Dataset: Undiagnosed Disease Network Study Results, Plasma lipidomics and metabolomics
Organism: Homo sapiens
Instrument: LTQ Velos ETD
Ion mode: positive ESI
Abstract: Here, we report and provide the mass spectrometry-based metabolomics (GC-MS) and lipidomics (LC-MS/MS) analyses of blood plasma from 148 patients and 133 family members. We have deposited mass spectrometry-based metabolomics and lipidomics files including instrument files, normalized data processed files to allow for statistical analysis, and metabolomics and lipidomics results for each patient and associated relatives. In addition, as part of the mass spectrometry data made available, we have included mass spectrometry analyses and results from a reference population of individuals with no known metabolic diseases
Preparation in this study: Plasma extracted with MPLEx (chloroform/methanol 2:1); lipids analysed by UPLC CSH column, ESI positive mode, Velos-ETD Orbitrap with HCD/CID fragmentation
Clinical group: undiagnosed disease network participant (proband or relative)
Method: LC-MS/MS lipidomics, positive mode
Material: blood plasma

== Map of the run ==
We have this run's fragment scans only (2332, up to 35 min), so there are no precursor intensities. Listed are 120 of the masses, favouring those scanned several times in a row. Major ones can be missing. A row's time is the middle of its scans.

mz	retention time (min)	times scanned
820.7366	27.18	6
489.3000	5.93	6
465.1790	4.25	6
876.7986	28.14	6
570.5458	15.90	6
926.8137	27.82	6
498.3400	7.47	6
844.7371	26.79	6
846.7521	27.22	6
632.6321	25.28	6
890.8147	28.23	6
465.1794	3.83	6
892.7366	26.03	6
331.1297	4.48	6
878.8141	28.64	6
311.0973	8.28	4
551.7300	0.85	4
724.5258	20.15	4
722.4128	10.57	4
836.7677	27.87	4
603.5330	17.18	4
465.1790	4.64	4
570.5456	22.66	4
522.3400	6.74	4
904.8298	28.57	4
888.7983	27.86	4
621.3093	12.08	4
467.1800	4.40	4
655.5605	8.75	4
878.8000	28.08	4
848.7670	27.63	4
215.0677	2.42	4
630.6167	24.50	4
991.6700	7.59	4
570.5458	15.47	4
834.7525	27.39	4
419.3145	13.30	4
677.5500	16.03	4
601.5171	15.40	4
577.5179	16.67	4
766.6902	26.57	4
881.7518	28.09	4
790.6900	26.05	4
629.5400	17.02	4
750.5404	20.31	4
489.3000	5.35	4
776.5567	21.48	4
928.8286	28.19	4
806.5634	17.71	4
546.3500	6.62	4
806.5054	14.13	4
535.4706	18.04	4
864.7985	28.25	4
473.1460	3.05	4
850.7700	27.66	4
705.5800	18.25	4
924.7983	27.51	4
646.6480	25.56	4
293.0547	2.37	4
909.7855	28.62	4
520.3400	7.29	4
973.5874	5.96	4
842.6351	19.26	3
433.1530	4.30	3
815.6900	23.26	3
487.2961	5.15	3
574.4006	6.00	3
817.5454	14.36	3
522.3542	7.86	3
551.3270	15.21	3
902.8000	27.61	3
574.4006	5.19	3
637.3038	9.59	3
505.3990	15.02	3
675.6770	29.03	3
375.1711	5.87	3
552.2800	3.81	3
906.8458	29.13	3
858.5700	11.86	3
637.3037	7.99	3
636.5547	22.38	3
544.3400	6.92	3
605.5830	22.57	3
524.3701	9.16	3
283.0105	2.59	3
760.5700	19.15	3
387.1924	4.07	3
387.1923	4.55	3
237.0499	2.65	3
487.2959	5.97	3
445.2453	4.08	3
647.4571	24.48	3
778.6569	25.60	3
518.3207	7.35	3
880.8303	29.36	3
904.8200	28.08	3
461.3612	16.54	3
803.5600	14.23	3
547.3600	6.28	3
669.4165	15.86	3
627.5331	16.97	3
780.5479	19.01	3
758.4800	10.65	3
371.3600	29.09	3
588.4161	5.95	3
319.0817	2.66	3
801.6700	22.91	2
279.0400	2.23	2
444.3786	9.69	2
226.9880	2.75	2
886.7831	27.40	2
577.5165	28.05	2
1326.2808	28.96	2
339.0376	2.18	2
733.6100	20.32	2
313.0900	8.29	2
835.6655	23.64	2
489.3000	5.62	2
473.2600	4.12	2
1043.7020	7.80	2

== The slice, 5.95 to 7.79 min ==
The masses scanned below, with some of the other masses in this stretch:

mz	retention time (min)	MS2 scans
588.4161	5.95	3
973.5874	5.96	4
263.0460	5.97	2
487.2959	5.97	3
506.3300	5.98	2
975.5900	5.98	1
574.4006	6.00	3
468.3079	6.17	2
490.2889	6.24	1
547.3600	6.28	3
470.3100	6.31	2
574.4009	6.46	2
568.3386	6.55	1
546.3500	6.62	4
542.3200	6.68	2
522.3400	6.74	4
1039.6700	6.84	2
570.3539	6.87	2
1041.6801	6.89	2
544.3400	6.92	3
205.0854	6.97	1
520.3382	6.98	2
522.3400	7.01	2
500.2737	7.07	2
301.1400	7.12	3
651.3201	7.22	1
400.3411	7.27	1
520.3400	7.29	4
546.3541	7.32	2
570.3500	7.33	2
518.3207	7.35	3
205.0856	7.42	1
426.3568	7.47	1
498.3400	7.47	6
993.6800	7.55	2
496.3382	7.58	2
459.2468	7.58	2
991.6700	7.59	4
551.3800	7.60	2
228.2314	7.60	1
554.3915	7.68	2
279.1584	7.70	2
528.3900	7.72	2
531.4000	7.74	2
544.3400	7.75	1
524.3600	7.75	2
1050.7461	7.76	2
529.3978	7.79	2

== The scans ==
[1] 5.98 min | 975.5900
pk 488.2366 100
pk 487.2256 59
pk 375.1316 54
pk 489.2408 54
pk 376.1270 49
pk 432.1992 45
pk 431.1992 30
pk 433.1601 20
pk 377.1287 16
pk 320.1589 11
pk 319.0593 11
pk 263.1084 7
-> Best ion formula, uncertain: C58H87O8P2+. What was isolated is the M+2 isotope of that ion. (p = 0.75)

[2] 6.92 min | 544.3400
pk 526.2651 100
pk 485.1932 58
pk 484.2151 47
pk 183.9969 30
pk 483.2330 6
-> Composition C28H51NO7P+; not identified further. A better scan would help confirm this. Much of the strong signal is not assigned to this ion.

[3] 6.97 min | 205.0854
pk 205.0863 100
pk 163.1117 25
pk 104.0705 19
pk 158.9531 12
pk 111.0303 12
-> Composition C12H13O3+; not identified further. A better scan would help confirm this.

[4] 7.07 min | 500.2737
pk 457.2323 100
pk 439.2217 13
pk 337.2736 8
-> Tentatively the lipid LPE 18:2 (C23H44NO7P, [M+Na]+). (p = 0.53)

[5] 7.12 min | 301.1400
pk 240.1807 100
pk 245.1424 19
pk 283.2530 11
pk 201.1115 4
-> Composition C16H22NaO4+; not identified further. This ion alone may not settle the call.

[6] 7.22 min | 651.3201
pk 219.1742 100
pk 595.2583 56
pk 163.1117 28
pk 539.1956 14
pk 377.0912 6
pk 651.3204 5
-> Candidate ion formulas, none certain: C30H51O15+ 0.86. Top candidate: [M+H]+ of C30H50O15. If C30H51O15+: fragment formulas: 595.2583 C26H43O15+, 219.1742 C15H23O+, 163.1117 C11H15O+. Neutral losses: C4H8 to 595.2583.

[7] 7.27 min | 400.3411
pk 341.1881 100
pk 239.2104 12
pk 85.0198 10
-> Best ion formula, uncertain: C23H46NO4+. Much of the strong signal is not assigned to this ion.

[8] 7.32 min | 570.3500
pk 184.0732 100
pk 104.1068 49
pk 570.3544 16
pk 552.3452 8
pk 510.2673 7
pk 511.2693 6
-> Candidate ion formulas, none certain: C30H49N3NaO6+ 0.08. Small ions: 104.1068 C5H14NO+.

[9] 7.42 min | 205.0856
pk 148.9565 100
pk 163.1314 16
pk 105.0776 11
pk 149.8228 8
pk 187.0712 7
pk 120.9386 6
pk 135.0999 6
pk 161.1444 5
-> Best ion formula, uncertain: C12H13O3+. A better scan would help confirm this. Much of the strong signal is not assigned to this ion.

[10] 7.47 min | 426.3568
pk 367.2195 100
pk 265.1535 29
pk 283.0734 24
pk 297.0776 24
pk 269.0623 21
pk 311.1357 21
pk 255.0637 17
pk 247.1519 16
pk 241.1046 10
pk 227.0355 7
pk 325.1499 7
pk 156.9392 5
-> Best ion formula, uncertain: C25H48NO4+. A better scan would help confirm this. Much of the strong signal is not assigned to this ion.

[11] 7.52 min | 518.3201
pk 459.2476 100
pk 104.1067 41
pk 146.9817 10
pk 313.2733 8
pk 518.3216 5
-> Probably LPC 16:0, C24H50NO7P, as [M+Na]+. (p = 0.73)

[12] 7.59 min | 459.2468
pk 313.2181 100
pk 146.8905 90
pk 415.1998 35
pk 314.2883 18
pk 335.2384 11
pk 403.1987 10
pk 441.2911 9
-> Best ion formula, uncertain: C21H41NaO7P+. A better scan would help confirm this.

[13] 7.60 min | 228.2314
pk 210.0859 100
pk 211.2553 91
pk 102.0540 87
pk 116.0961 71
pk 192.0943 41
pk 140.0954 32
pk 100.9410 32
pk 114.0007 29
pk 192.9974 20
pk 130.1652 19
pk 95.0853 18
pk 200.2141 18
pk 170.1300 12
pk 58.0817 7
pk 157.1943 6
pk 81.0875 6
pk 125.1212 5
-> Small ions: 157.1943 C11H25+.

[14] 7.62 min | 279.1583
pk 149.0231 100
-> [M+H]+ of C16H22O4; a weak lead is Dibutyl phthalate, CCCCOC(=O)c1ccccc1C(=O)OCCCC or something close to it. (p = 0.52)

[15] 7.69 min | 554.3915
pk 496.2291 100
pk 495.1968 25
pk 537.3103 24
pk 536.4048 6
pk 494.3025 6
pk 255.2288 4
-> Best ion formula, uncertain: C26H57N3O7P+. A better scan would help confirm this. Much of the strong signal is not assigned to this ion.

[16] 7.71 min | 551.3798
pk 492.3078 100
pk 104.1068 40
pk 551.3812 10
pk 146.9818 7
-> Neutral losses: C3H9N to 492.3078. Small ions: 104.1068 C5H14NO+.

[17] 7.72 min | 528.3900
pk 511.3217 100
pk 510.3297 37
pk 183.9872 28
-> Best ion formula, uncertain: C29H54NO7+. A better scan would help confirm this. Much of the strong signal is not assigned to this ion.

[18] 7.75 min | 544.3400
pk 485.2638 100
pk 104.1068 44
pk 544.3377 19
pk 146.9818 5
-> Fragments: 485.2638 C25H42O7P+, 104.1068 C5H14NO+. Probably LPC 20:4, C28H50NO7P, as [M+H]+. (p = 0.87)

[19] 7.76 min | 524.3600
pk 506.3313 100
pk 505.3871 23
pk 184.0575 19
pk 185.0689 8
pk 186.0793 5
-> Composition C26H53NO7P+; not identified further. What was isolated is the M+2 isotope of that ion.

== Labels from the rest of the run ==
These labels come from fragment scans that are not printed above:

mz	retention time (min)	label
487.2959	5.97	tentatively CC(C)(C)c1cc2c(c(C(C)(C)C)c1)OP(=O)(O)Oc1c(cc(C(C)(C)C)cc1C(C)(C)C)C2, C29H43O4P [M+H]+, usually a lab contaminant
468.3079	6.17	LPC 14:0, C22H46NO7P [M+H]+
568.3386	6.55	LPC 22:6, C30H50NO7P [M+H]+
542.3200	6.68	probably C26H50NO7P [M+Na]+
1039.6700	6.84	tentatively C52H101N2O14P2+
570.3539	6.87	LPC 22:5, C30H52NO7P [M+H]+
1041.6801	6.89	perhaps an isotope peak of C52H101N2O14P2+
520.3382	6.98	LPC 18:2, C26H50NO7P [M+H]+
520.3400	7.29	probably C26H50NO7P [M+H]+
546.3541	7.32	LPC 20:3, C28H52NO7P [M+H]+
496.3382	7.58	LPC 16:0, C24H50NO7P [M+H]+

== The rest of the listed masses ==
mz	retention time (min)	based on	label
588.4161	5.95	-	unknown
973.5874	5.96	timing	probably [2M+H]+ of the molecule that gives 487.2959 (C29H43O4P), usually a lab contaminant
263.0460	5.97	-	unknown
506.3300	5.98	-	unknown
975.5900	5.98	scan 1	perhaps an isotope peak of C58H87O8P2+
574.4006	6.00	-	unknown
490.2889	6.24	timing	probably [M+Na]+ of the molecule that gives 468.3079 (LPC 14:0)
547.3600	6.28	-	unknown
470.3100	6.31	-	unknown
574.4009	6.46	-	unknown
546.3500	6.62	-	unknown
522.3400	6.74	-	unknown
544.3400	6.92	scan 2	probably C28H51NO7P+ (the spectrum may be mixed)
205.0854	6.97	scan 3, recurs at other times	probably C12H13O3+ (perhaps background, or a peak's tail)
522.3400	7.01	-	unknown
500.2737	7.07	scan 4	tentatively LPE 18:2, C23H44NO7P [M+Na]+
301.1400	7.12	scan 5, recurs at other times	probably C16H22NaO4+ (perhaps background, or a peak's tail)
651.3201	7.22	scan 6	unknown
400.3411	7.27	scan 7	tentatively C23H46NO4+ (the spectrum may be mixed)
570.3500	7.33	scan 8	unknown
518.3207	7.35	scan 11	likely LPC 16:0, C24H50NO7P [M+Na]+
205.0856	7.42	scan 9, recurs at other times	tentatively C12H13O3+ (the spectrum may be mixed) (perhaps background, or a peak's tail)
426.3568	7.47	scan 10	tentatively C25H48NO4+ (the spectrum may be mixed)
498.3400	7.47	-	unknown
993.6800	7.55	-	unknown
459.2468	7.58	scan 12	tentatively C21H41NaO7P+
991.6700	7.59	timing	probably [2M+H]+ of the molecule that gives 496.3382 (LPC 16:0)
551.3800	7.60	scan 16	unknown
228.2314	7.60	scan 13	unknown
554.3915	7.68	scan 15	tentatively C26H57N3O7P+ (the spectrum may be mixed)
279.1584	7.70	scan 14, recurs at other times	tentatively Dibutyl phthalate or an isomer, C16H22O4 [M+H]+, usually a lab contaminant (perhaps background, or a peak's tail)
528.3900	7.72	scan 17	tentatively C29H54NO7+ (the spectrum may be mixed)
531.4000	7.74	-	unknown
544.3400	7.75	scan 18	likely LPC 20:4, C28H50NO7P [M+H]+
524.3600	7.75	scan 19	perhaps an isotope peak of C26H53NO7P+
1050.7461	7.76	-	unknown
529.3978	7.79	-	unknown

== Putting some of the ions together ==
- At 5.97 min, 2 masses probably come from one molecule, tentatively CC(C)(C)c1cc2c(c(C(C)(C)C)c1)OP(=O)(O)Oc1c(cc(C(C)(C)C)cc1C(C)(C)C)C2 (C29H43O4P), usually a lab contaminant: 487.2959 [M+H]+ and 973.5874 [2M+H]+.
- At 6.17 min, 2 masses probably come from one molecule, LPC 14:0 (C22H46NO7P): 468.3079 [M+H]+ and 490.2889 [M+Na]+.
- At 7.58 min, 2 masses probably come from one molecule, LPC 16:0 (C24H50NO7P): 496.3382 [M+H]+ and 991.6700 [2M+H]+.